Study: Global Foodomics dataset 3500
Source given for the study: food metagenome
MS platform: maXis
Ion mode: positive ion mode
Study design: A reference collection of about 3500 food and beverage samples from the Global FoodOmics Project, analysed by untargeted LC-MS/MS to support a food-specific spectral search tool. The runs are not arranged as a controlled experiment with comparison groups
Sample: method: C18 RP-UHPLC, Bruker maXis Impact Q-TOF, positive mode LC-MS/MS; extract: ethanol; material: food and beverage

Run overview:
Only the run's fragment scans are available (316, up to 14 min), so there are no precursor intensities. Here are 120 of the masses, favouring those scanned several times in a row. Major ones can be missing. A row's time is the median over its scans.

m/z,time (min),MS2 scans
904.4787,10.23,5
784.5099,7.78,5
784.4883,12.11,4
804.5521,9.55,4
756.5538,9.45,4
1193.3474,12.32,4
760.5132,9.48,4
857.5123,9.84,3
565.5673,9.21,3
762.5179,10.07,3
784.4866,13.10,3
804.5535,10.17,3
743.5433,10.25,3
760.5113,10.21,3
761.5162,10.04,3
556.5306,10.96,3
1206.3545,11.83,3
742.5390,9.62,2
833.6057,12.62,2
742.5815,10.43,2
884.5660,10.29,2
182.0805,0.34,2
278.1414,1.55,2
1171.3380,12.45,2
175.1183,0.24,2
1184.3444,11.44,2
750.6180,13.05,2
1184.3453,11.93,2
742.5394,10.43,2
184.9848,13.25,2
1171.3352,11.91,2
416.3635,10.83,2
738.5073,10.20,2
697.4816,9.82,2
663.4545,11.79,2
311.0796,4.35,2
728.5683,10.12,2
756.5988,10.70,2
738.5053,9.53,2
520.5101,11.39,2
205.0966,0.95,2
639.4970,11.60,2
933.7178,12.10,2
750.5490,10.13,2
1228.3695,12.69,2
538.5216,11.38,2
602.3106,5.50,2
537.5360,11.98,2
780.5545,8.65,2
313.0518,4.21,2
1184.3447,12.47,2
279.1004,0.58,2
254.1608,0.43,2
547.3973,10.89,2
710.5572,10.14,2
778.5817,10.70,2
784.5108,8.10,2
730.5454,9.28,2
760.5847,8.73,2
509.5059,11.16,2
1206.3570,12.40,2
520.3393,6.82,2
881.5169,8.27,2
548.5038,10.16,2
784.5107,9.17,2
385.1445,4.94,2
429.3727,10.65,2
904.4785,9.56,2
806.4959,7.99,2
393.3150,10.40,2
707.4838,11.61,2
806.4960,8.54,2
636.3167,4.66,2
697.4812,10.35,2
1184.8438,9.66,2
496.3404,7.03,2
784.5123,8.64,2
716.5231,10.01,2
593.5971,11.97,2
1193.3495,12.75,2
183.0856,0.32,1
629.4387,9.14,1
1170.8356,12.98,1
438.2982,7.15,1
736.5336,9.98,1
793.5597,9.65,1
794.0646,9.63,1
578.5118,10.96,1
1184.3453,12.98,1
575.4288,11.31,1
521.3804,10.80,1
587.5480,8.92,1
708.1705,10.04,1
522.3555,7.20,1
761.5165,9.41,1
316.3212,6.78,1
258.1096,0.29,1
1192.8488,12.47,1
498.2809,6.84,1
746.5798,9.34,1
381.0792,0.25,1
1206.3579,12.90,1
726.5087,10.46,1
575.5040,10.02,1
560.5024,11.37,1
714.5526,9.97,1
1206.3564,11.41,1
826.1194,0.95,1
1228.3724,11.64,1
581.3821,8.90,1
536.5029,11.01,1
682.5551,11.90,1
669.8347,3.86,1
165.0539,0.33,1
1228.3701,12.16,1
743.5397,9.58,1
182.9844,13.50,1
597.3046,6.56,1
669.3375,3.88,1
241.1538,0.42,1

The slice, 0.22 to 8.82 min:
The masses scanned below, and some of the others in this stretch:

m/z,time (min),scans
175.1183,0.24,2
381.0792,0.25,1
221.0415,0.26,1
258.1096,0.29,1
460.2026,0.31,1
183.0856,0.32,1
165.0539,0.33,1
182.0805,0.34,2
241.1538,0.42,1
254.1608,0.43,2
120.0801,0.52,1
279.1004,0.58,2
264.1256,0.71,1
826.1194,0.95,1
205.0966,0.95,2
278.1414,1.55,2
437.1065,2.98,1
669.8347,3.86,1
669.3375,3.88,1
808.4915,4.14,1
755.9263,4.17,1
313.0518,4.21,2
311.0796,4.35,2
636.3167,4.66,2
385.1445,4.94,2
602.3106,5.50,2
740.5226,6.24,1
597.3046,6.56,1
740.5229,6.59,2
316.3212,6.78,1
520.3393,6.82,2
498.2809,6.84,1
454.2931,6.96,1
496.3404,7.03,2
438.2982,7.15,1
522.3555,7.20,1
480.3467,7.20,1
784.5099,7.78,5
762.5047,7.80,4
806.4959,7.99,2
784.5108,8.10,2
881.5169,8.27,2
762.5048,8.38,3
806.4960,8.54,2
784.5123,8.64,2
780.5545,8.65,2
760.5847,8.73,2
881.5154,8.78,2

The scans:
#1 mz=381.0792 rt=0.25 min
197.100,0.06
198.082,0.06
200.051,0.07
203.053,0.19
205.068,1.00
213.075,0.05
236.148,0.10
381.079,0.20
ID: Ion formula probably C15H18NaO10+. This scan alone may not settle the call.

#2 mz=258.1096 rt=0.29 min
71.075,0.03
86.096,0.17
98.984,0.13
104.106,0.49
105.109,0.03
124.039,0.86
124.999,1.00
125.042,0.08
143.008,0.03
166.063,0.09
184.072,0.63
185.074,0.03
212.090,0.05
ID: Neutral losses: C3H6O2 (methyl acetate or propionic acid) to 184.072. Marker ions: 184.072 phosphocholine head group, 104.106 choline. Level 3: C8H20NO6P | [M+H]+ | Glycero-3-phosphocholine or isomer | O(CC(O)CO)P(=O)([O-])OCC[N+](C)(C)C. (Lipids and lipid-like molecules > Glycerophospholipids)

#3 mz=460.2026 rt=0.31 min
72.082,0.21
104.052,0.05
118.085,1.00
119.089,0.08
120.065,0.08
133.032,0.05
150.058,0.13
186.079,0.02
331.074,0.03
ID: Small ions: 120.065 C4H10NO3+, 118.085 C5H12NO2+.

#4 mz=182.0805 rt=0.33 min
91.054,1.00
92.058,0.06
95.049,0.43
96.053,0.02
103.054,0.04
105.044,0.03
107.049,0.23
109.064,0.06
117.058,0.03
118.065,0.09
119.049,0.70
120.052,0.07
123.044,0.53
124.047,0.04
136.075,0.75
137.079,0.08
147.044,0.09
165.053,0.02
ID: Fragments: 136.075 C8H10NO+, 119.049 C8H7O+, 91.054 C7H7+. C9H11NO3, seen as [M+H]+. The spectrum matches Tyrosine, NC(Cc1ccc(O)cc1)C(=O)O (MSI level 2). Class: Organic acids and derivatives > Carboxylic acids and derivatives.

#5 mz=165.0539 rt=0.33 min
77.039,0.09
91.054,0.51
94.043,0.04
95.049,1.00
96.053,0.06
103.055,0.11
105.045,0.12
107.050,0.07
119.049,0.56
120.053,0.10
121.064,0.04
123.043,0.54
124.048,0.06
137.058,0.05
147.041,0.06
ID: Elutes with scan 4, and the two masses fit one molecule, C9H11NO3, as [M+H]+ there and [M+H-NH3]+ here. That would make the ion C9H9O3+.

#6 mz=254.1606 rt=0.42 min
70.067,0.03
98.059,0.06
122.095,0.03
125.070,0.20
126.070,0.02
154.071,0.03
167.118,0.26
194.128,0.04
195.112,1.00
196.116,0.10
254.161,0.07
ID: Tentatively Verpacamide A, NC(N)=NCCCC1NC(=O)C2CCCN2C1=O or a related isomer (C11H19N5O2, [M+H]+). Likely class: Carboxylic acids and derivatives.

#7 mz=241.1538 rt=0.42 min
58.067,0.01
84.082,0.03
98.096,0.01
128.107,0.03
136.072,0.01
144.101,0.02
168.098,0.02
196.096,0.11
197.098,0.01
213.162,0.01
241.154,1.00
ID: Composition C12H21N2O3+; not identified further.

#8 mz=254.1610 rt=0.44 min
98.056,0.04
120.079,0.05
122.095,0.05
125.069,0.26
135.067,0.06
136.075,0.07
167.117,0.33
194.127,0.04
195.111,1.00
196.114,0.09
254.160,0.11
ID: Tentatively Verpacamide A, NC(N)=NCCCC1NC(=O)C2CCCN2C1=O or a related isomer (C11H19N5O2, [M+H]+). Likely class: Carboxylic acids and derivatives.

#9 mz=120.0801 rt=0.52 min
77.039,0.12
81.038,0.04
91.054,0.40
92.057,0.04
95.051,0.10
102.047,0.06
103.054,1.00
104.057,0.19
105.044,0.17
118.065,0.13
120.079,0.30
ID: Composition C8H10N+; not identified further.

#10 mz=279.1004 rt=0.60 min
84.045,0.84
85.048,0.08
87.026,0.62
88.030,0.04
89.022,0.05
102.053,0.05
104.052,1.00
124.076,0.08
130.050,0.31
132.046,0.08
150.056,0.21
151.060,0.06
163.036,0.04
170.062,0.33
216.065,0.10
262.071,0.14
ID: [M+H]+ of C10H18N2O5S; probably gamma-Glutamylmethionine, CSCCC(NC(=O)CCC(N)C(=O)O)C(=O)O or a near isomer. Likely class: Carboxylic acids and derivatives.
Structure candidates for C10H18N2O5S [M+H]+, most likely first:
gamma-Glutamylmethionine, CSCCC(NC(=O)CCC(N)C(=O)O)C(=O)O, p=44%
NC(CCC(=O)NC(CCCS)C(=O)O)C(=O)O (in silico), p=4%
other, p=52%

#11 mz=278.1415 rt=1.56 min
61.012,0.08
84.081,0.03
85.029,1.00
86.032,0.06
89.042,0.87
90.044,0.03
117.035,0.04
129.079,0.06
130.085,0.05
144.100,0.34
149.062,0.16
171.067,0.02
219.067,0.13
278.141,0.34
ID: Fragments: 219.067 C9H15O4S+, 149.062 C6H13O2S+, 144.100 C7H14NO2+, 130.085 C6H12NO2+, 89.042 C4H9S+, 85.029 C4H5O2+. Composition C12H24NO4S+; not identified further. Likely class: Fatty Acyls.

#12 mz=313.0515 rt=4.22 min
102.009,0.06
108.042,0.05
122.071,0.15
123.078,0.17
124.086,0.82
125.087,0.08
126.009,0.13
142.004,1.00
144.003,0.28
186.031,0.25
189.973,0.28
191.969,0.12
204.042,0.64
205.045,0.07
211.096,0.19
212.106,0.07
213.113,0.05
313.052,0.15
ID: Tentatively Cc1cc(C)nc(NS(=O)(=O)c2ccc(N)c(Cl)c2)n1 (C12H13ClN4O2S, [M+H]+). Likely class: Benzene and substituted derivatives.
Structure candidates for C12H13ClN4O2S [M+H]+, most likely first:
Cc1cc(C)nc(NS(=O)(=O)c2ccc(N)c(Cl)c2)n1, p=65%
Cc1cc(C)nc(NS(=O)(=O)c2ccc(N)cc2Cl)n1, p=5%
other, p=30%

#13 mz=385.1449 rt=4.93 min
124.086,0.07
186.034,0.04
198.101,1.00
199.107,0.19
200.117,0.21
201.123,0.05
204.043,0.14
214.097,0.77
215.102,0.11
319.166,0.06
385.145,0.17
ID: Likely formula C18H20N6O2S ([M+H]+, ion C18H21N6O2S+).

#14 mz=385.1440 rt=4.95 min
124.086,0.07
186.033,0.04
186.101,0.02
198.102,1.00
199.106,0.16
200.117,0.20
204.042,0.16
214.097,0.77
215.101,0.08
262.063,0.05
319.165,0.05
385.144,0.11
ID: Assigned product ions: 214.097 C12H12N3O+, 200.117 C12H14N3+. Likely formula C18H20N6O2S ([M+H]+, ion C18H21N6O2S+). Likely class: Benzene and substituted derivatives.
Structure candidates for C18H20N6O2S [M+H]+, most likely first:
Cc1cc(C)nc(Nc2ccc(S(=O)(=O)Nc3nc(C)cc(C)n3)cc2)n1 (in silico), p=23%
other, p=77%

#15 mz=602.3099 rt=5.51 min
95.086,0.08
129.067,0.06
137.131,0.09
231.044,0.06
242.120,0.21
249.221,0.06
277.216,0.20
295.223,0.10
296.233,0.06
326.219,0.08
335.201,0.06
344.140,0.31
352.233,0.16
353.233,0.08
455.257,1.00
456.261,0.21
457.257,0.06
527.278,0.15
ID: Losses from the precursor: C2H5NO2 to 527.278. Small ions: 137.131 C10H17+, 95.086 C7H11+.

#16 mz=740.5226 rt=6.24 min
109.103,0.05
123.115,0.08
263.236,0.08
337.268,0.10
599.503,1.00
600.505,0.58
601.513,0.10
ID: Assigned product ions: 601.513 C39H69O4+, 600.505 C35H71NO4P+, 599.503 C39H67O4+. [M+H]+ of PE 36:4, C41H74NO8P (rule-based lipid annotation).

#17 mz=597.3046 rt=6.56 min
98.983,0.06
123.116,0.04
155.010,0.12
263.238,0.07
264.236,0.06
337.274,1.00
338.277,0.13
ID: Fragments: 337.274 C21H37O3+, 263.238 C18H31O+, 155.010 C3H8O5P+, 98.983 H4O4P+. Tentatively the lipid LPI 18:2 (C27H49O12P, [M+H]+).

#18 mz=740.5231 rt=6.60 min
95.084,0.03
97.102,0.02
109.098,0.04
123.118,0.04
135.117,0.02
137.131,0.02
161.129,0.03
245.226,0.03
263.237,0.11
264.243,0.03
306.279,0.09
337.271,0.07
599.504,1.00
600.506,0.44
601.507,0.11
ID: Fragments: 599.504 C39H67O4+, 337.271 C21H37O3+, 306.279 C20H36NO+, 263.237 C18H31O+. phosphatidylethanolamine; PE 36:4; C41H74NO8P; [M+H]+.

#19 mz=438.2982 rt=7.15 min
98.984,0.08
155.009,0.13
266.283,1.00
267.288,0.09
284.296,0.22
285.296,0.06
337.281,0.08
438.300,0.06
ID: Likely formula C21H44NO6P ([M+H]+, ion C21H45NO6P+). Likely class: Glycerophospholipids.

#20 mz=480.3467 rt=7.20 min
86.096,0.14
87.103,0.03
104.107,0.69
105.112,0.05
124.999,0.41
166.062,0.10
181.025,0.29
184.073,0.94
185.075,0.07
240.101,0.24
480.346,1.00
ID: Composition C24H51NO6P+; not identified further. Likely class: Glycerophospholipids.

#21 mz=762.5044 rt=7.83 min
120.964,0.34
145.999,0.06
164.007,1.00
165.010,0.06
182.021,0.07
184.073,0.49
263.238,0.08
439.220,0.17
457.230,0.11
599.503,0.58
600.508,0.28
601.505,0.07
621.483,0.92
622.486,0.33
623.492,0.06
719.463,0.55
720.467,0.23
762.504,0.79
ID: Composition C41H74NNaO8P+; not identified further. Likely class: Glycerophospholipids.

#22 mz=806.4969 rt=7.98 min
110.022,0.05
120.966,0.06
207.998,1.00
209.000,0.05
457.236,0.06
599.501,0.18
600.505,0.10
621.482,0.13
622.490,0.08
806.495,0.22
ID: Assigned product ions: 207.998 C3H8NNaO6P+, 110.022 C3H5NNaO2+. Likely formula C42H74NO10P ([M+Na]+, ion C42H74NNaO10P+). Likely class: Glycerophospholipids.

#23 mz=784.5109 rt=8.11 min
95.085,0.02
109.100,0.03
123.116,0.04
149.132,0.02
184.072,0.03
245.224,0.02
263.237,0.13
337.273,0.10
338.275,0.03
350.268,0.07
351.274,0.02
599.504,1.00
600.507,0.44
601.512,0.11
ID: Level 3: PS 36:4 | C42H74NO10P | [M+H]+. Sum composition; the individual chains are not resolved.

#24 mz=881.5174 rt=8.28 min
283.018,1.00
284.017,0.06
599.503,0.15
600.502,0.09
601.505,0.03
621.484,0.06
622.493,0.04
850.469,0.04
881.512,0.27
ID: Likely formula C45H79O13P ([M+Na]+, ion C45H79NaO13P+). Likely class: Glycerophospholipids.

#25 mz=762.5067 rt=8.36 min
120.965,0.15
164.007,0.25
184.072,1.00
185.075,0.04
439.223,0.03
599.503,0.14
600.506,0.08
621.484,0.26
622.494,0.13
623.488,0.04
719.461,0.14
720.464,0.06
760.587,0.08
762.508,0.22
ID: Ion formula probably C41H74NNaO8P+. Likely class: Glycerophospholipids.

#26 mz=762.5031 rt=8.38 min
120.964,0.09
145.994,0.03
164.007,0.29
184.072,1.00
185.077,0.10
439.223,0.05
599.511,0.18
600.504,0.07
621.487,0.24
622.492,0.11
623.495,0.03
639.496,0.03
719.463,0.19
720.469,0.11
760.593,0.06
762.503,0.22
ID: Fragment formulas: 719.463 C39H69NaO8P+, 164.007 C2H8NNaO4P+. Composition C41H74NNaO8P+; not identified further. Likely class: Glycerophospholipids.

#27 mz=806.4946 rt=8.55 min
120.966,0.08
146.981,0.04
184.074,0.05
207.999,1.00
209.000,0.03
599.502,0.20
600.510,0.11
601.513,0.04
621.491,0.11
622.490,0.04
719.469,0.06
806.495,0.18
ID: Likely formula C42H74NO10P ([M+Na]+, ion C42H74NNaO10P+). Likely class: Glycerophospholipids.

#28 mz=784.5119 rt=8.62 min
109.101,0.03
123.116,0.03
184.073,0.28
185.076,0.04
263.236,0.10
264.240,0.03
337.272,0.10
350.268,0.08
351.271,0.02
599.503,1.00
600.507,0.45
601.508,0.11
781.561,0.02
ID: [M+H]+ of PS 36:4, C42H74NO10P (rule-based lipid annotation). Only the total of carbons and double bonds is known.

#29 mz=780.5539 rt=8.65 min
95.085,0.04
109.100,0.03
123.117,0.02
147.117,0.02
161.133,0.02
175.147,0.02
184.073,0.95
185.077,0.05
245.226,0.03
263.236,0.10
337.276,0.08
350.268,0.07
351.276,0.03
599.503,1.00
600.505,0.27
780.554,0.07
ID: Fragments: 599.503 C39H67O4+, 184.073 C5H15NO4P+. Lipid: PC 36:5 (C44H78NO8P, [M+H]+).

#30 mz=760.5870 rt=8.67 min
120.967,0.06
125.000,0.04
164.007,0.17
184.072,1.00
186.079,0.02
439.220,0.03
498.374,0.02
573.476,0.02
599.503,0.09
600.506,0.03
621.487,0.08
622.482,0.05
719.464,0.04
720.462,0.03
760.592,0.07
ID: Fragments are those of a phosphatidylcholine. Mass fits PC 34:1, C42H82NO8P, as [M+H]+.

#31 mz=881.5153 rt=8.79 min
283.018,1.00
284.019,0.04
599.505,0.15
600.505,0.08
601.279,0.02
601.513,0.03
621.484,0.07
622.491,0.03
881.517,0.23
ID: Likely formula C45H79O13P ([M+Na]+, ion C45H79NaO13P+). Likely class: Glycerophospholipids.

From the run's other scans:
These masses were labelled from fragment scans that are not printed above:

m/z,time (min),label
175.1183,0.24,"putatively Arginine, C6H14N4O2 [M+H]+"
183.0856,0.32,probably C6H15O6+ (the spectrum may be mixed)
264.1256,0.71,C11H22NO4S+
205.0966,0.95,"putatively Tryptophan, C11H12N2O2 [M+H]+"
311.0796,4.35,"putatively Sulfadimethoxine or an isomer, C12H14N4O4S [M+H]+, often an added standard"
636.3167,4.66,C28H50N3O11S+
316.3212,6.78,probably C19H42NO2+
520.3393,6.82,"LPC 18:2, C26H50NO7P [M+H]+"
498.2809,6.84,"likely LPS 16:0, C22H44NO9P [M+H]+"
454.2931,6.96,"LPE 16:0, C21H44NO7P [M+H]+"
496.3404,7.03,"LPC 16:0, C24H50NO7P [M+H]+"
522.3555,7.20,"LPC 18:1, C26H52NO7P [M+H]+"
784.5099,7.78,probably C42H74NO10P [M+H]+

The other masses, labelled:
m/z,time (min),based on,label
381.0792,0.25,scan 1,tentatively C15H18NaO10+
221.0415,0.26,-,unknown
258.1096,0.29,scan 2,"tentatively Glycero-3-phosphocholine or an isomer, C8H20NO6P [M+H]+"
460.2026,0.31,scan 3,unknown
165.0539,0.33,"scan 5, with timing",probably [M+H-NH3]+ of the molecule that gives 182.0805 (putatively Tyrosine)
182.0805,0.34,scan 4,"putatively Tyrosine, C9H11NO3 [M+H]+"
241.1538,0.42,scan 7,C12H21N2O3+
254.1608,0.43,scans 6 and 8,"tentatively Verpacamide A or an isomer, C11H19N5O2 [M+H]+"
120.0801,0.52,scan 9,C8H10N+
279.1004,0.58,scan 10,"likely gamma-Glutamylmethionine or an isomer, C10H18N2O5S [M+H]+"
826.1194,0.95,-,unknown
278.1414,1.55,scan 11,C12H24NO4S+
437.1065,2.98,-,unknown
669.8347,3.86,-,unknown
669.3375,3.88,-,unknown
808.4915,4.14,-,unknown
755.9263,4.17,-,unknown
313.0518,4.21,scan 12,"tentatively Cc1cc(C)nc(NS(=O)(=O)c2ccc(N)c(Cl)c2)n1, C12H13ClN4O2S [M+H]+, often an added standard"
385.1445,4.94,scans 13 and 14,probably C18H20N6O2S [M+H]+
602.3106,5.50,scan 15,unknown
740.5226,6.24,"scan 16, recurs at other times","PE 36:4, C41H74NO8P [M+H]+ (perhaps background, or a peak's tail)"
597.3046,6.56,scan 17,"tentatively LPI 18:2, C27H49O12P [M+H]+"
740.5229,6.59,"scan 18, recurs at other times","PE 36:4, C41H74NO8P [M+H]+ (perhaps background, or a peak's tail)"
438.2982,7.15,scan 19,probably C21H44NO6P [M+H]+
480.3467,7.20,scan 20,C24H51NO6P+
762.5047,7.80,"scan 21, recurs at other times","C41H74NNaO8P+ (perhaps background, or a peak's tail)"
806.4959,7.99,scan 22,probably C42H74NO10P [M+Na]+
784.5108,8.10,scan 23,"PS 36:4, C42H74NO10P [M+H]+"
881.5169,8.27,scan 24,probably C45H79O13P [M+Na]+
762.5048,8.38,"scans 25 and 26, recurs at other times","tentatively C41H74NNaO8P+ (perhaps background, or a peak's tail)"
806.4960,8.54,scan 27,probably C42H74NO10P [M+Na]+
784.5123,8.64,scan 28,"PS 36:4, C42H74NO10P [M+H]+"
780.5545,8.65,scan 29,"PC 36:5, C44H78NO8P [M+H]+"
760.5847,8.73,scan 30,"PC 34:1, C42H82NO8P [M+H]+"
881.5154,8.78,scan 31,probably C45H79O13P [M+Na]+

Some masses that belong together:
- At 0.34 min, 2 masses probably come from one molecule, putatively Tyrosine (C9H11NO3): 182.0805 [M+H]+ and 165.0539 [M+H-NH3]+.